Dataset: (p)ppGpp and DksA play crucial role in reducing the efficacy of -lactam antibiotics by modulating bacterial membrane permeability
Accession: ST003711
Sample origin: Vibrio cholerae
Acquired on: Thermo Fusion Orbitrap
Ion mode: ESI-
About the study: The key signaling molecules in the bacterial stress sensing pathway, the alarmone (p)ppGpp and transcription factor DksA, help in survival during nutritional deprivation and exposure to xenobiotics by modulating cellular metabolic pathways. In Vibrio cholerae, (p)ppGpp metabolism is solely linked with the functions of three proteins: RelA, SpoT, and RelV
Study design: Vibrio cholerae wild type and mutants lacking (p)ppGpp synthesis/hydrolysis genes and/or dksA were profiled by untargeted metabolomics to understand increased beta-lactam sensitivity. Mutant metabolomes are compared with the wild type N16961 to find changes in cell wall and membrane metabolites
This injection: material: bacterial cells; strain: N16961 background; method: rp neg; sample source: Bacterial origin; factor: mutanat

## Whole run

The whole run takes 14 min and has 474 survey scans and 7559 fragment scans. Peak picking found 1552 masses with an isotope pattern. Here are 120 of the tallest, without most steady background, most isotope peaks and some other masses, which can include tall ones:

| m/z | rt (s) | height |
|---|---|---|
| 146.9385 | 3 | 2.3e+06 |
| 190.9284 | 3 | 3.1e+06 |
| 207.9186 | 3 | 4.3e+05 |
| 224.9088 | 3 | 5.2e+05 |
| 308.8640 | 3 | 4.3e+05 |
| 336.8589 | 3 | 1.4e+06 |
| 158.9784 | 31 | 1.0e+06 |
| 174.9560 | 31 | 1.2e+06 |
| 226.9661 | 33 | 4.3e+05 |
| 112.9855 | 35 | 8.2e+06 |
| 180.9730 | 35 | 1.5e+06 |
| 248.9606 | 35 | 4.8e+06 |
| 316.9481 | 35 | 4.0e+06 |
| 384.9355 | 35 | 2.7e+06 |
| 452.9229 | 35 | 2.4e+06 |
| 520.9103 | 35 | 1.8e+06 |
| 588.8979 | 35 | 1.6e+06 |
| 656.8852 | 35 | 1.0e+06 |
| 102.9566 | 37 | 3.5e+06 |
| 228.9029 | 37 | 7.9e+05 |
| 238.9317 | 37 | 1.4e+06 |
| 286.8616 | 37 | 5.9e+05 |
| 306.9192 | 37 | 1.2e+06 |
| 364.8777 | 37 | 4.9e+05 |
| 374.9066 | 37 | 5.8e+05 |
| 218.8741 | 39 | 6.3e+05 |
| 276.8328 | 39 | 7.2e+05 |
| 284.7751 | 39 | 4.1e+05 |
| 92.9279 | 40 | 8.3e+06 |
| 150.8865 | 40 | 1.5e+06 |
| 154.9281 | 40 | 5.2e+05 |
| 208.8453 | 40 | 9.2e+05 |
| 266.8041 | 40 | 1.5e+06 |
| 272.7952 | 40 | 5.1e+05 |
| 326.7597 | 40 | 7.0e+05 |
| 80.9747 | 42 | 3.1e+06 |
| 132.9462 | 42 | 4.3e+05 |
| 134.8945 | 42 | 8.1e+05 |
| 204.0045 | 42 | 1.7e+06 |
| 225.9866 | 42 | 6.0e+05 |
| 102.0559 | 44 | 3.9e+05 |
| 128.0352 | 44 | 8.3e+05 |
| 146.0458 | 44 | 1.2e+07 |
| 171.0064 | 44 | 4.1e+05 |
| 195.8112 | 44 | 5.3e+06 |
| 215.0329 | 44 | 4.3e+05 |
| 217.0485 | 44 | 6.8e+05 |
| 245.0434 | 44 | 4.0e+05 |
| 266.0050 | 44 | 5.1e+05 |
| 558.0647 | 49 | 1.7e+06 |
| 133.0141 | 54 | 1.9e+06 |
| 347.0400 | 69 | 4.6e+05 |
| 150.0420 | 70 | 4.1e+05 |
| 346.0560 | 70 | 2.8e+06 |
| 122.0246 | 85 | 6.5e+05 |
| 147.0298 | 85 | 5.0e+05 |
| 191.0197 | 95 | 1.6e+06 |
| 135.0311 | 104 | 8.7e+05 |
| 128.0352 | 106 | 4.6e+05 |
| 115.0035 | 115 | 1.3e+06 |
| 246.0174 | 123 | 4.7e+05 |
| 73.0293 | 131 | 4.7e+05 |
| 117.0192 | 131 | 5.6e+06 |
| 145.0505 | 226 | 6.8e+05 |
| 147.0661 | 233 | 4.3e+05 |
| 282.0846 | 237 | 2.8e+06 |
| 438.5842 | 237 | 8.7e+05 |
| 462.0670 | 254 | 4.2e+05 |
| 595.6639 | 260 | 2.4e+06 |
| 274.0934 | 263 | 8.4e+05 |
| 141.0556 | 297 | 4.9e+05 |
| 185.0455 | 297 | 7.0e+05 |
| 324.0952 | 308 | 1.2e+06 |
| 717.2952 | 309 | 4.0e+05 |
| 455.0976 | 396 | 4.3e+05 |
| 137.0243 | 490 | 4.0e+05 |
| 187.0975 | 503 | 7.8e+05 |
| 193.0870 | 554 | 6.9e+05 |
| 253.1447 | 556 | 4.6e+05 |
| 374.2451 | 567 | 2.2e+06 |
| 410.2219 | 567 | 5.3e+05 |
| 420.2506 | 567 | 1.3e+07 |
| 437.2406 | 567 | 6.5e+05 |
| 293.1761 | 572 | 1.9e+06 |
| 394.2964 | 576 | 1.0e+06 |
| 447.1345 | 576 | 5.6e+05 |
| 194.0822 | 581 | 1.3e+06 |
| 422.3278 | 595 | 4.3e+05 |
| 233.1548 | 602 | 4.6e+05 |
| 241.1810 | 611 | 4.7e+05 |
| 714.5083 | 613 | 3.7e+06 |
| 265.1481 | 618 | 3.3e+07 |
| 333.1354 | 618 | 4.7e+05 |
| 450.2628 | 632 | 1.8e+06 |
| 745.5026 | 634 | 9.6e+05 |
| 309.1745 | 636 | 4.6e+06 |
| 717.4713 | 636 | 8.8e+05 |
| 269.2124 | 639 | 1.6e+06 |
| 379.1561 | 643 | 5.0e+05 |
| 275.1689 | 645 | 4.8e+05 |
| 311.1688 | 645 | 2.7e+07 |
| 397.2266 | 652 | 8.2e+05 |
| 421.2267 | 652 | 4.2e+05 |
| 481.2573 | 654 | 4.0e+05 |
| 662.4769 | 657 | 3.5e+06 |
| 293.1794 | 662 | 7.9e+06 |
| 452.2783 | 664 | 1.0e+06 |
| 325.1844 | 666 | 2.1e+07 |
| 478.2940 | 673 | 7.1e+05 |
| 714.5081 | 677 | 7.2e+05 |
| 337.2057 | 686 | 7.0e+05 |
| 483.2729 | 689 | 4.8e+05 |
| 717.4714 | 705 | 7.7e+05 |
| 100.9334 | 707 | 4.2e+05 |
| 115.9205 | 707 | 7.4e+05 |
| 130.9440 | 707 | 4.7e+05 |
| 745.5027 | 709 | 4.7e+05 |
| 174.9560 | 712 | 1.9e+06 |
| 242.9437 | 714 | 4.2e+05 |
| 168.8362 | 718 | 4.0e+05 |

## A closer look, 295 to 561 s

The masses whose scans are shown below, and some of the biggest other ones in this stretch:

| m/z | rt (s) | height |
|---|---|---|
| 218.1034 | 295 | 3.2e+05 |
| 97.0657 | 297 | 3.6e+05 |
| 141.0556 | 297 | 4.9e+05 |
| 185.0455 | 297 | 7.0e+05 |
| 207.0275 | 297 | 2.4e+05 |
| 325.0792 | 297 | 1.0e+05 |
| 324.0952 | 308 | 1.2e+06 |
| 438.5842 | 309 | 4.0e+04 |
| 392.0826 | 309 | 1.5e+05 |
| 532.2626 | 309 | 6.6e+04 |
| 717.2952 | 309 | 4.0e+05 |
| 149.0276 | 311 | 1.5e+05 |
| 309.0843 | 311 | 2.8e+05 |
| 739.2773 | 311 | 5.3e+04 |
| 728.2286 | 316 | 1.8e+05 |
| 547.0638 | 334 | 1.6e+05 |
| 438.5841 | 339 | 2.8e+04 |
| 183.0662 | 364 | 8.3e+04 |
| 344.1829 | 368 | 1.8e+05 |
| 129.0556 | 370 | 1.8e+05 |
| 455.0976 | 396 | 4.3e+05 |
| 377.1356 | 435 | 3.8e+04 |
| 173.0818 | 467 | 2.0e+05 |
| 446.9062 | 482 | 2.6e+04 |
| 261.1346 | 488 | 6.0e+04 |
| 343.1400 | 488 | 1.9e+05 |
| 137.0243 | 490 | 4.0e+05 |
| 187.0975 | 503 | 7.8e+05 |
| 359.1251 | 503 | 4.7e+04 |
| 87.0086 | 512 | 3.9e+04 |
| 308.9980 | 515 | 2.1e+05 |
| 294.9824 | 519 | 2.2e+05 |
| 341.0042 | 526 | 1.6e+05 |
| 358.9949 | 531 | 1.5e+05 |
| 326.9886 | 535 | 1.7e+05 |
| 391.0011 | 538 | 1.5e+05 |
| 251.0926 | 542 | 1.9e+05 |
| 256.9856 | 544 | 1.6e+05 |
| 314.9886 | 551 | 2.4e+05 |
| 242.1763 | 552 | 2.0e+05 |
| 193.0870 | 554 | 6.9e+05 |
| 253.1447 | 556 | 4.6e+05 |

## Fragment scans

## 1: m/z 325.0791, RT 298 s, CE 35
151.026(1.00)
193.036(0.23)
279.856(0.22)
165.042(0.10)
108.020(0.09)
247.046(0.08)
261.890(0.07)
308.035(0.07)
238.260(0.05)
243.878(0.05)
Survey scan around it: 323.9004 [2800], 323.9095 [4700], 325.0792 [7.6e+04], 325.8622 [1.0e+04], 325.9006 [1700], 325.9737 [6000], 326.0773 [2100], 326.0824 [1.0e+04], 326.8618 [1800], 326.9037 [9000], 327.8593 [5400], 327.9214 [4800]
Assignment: Likely formula C12H14N4O7 ([M-H]-, ion C12H13N4O7-).
Ranked candidates for C12H14N4O7 [M-H]-: CC(=O)OCC1OC(n2cnc3c(=O)[nH]c(=O)[nH]c32)C(O)C1O, p=0.49; not listed, p=0.51
Fragment ions: 108.020 = C4H2N3O-; 151.026 = C5H3N4O2-; 165.042 = C6H5N4O2-; 193.036 = C7H5N4O3-; 247.046 = C10H7N4O4- (C2H6O3 lost)

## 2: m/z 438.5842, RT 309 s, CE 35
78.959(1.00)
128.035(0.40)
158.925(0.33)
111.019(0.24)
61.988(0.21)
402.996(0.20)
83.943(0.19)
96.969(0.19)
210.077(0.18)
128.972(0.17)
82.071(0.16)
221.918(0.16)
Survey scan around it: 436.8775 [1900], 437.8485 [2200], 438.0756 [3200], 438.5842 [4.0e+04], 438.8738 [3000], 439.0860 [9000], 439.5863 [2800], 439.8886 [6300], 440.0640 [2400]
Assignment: Reads as inorganic or metal-containing ion.

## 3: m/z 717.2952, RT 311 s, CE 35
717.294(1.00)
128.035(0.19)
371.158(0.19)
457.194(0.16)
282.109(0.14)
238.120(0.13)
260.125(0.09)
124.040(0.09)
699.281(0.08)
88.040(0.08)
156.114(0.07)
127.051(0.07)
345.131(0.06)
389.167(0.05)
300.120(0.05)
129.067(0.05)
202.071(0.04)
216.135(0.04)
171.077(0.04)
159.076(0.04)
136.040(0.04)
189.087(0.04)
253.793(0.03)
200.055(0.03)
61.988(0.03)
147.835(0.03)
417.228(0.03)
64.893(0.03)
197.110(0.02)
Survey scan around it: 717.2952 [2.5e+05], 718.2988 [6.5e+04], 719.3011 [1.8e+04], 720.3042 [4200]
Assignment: The ion is C29H45N6O15-.
Fragment ions: 88.040 = C3H6NO2-; 124.040 = C6H6NO2-; 127.051 = C5H7N2O2-; 128.035 = C5H6NO3-; 129.067 = C5H9N2O2-; 136.040 = C7H6NO2-; 156.114 = C7H14N3O-; 159.076 = C6H11N2O3-; 171.077 = C7H11N2O3-; 189.087 = C7H13N2O4-; 200.055 = C8H10NO5-; 202.071 = C8H12NO5-; 216.135 = C9H18N3O3-; 238.120 = C11H16N3O3-; 260.125 = C10H18N3O5-; 282.109 = C12H16N3O5-; 300.120 = C12H18N3O6-; 371.158 = C17H25NO8-•; 389.167 = C15H25N4O8-; 417.228 = C24H33O6-; 699.281 = C29H43N6O14- (H2O lost); 717.294 = precursor

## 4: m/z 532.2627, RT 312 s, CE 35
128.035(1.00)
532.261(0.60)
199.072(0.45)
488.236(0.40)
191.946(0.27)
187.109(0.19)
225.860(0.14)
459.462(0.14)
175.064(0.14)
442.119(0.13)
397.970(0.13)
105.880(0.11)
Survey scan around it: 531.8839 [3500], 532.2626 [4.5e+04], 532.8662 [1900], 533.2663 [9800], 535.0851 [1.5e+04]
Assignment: Likely formula C22H39N5O10 ([M-H]-, ion C22H38N5O10-).
Fragment ions: 128.035 = C5H6NO3-; 175.064 = C10H9NO2-•; 187.109 = C8H15N2O3-; 199.072 = C8H11N2O4-; 488.236 = C20H34N5O9- (C2H4O lost); 532.261 = precursor

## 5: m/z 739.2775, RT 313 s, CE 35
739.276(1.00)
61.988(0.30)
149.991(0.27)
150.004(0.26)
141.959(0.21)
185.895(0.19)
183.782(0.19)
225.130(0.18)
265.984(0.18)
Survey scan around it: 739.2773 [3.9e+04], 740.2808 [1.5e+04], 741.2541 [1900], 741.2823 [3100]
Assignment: The ion is C29H44N6NaO15-. Another ion of the same compound would help confirm this.

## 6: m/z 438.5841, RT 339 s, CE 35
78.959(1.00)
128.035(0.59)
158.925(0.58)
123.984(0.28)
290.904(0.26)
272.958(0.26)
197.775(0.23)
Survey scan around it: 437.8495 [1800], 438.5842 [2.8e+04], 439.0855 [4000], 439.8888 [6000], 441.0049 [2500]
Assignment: Reads as inorganic or metal-containing ion.

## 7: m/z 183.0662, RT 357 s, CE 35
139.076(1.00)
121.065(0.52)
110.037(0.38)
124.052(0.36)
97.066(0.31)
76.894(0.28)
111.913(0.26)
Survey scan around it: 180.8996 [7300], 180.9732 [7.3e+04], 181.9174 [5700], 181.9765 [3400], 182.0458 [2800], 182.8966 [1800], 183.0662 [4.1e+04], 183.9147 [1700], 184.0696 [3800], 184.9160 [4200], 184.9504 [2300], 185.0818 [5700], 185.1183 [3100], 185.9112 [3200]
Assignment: Likely formula C9H12O4 ([M-H]-, ion C9H11O4-).
Fragment ions: 97.066 = C6H9O- (C3H2O3 lost); 110.037 = C6H6O2-•; 121.065 = C8H9O- (CH2O3 lost); 124.052 = C7H8O2-•; 139.076 = C8H11O2- (CO2 lost)

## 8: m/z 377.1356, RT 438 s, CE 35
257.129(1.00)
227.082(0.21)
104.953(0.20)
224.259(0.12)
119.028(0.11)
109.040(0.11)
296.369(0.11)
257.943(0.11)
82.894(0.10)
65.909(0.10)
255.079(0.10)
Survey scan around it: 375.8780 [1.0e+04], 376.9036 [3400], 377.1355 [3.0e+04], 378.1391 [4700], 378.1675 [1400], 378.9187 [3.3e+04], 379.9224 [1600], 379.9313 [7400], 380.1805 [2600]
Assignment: Candidate ion formulas, none certain: C18H21N2O7-, score 0.80. Top candidate: [M-H]- of C18H22N2O7. Under C18H21N2O7-: assigned product ions: 257.129 C15H17N2O2-, 227.082 C13H11N2O2-, 109.040 C5H5N2O-. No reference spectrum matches.

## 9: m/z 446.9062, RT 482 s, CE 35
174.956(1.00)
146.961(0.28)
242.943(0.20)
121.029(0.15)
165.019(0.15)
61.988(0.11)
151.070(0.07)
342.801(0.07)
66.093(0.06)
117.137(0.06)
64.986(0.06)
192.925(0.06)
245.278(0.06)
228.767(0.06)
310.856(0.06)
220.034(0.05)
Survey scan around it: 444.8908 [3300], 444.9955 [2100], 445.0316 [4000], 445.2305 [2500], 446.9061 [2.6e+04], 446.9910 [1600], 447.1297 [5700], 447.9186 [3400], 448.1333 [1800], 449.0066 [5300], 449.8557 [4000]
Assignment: Formula: undetermined. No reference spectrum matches.

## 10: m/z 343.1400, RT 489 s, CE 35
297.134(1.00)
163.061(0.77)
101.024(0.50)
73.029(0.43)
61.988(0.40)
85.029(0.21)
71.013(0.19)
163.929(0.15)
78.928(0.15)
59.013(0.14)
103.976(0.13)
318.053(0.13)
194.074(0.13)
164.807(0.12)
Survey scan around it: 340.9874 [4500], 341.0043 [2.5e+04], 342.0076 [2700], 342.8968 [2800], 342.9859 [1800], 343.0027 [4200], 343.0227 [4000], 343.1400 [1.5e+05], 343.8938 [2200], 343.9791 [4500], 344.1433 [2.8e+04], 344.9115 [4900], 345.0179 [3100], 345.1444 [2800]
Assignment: The ion is C16H23O8-.
Fragment ions: 59.013 = C2H3O2-; 71.013 = C3H3O2-; 73.029 = C3H5O2-; 85.029 = C4H5O2-; 101.024 = C4H5O3-; 163.061 = C6H11O5-; 194.074 = C14H10O-•; 297.134 = C15H21O6- (CH2O2 lost)

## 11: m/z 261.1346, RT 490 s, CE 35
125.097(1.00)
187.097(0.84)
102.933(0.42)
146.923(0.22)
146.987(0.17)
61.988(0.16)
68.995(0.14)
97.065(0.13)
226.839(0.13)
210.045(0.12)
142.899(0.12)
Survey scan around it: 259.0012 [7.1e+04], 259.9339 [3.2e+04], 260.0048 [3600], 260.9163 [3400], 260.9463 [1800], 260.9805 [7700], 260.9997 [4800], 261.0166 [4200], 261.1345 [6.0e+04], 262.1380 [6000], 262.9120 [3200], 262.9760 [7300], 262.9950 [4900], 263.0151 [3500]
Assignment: The ion is C12H21O6-. Likely class: Hydroxy acids and derivatives.
Fragment ions: 97.065 = C6H9O-; 125.097 = C8H13O-; 187.097 = C9H15O4- (C3H6O2 lost)

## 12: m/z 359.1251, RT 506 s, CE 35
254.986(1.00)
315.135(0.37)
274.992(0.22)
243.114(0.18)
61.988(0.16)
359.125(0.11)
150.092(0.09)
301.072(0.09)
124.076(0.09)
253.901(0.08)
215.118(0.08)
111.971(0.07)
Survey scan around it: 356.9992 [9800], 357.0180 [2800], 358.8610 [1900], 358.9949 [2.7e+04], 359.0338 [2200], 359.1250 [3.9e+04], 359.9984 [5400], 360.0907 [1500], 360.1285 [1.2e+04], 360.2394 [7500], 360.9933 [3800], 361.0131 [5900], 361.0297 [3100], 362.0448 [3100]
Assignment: Precursor loses CO2 to 315.135. Formula: undetermined. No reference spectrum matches.

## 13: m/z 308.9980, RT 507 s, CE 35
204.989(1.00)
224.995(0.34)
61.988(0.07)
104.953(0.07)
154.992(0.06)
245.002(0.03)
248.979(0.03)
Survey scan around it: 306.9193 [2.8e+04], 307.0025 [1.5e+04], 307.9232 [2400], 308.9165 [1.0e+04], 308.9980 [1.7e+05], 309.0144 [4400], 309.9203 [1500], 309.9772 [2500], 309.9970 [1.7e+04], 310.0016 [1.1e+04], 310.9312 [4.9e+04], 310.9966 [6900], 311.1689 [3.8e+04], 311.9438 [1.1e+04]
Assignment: Likely formula C6H5F7O2 ([M-H+HCOONa]-, ion C7H5F7NaO4-). Another ion of the same compound would help confirm this.
Fragment ions: 224.995 = C6H3F5NaO2- (CH2F2O2 lost)

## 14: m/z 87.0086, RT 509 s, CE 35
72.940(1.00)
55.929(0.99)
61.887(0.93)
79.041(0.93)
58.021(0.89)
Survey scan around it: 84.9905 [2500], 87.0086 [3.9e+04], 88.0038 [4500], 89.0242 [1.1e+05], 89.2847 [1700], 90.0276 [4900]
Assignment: Reads as inorganic or metal-containing ion.

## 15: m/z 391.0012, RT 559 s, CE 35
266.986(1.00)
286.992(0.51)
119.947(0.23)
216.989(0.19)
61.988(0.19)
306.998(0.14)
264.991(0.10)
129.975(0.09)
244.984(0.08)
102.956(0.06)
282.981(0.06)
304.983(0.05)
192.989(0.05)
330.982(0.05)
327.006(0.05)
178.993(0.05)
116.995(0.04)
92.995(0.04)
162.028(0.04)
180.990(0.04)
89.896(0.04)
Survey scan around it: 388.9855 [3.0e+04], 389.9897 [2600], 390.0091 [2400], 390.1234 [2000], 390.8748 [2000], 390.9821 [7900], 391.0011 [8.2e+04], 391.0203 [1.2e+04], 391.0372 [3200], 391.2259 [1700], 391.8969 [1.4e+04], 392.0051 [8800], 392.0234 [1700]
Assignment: Reads as inorganic or metal-containing ion. This scan alone may not settle the call.

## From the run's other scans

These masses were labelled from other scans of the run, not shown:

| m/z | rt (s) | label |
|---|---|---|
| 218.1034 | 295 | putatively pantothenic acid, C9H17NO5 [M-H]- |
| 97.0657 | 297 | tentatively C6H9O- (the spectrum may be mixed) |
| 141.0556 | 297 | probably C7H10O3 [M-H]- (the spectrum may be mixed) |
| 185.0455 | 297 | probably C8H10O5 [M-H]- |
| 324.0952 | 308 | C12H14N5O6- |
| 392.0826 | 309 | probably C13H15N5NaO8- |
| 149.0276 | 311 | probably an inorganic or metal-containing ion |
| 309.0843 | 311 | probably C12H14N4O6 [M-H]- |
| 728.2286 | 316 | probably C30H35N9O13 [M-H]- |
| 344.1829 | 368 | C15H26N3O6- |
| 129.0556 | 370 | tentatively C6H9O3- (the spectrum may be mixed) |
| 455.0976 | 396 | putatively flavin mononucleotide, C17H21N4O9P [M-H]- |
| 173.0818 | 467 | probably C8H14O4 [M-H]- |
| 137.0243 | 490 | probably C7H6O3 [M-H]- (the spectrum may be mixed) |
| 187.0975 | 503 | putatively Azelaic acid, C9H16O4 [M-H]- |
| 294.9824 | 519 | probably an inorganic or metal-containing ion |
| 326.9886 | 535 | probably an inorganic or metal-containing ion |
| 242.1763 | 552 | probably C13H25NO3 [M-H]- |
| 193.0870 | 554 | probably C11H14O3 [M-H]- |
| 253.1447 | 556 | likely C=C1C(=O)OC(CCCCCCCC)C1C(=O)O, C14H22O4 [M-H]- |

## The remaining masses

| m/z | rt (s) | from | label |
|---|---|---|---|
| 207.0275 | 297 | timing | probably [M+Na-2H]- of the molecule that gives 185.0455 (C8H10O5) |
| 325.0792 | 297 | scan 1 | probably C12H14N4O7 [M-H]- |
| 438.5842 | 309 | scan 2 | probably an inorganic or metal-containing ion |
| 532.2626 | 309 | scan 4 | probably C22H39N5O10 [M-H]- |
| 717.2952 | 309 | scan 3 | C29H45N6O15- |
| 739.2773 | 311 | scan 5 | probably C29H44N6NaO15- |
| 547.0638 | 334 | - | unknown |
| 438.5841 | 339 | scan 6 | probably an inorganic or metal-containing ion |
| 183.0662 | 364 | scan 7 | probably C9H12O4 [M-H]- |
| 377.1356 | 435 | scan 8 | unknown |
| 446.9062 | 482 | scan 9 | unknown |
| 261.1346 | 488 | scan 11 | C12H21O6- |
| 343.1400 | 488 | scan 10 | C16H23O8- |
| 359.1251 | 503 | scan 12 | unknown |
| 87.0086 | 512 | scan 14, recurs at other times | probably an inorganic or metal-containing ion (perhaps background, or a peak's tail) |
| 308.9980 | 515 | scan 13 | probably C6H5F7O2 [M-H+HCOONa]- |
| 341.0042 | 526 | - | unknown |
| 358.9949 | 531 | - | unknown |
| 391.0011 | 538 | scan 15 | probably an inorganic or metal-containing ion |
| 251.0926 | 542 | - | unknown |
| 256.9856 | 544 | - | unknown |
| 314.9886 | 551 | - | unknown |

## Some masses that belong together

- At 297 s, 2 masses probably come from one molecule, C8H10O5: 185.0455 [M-H]- and 207.0275 [M+Na-2H]-.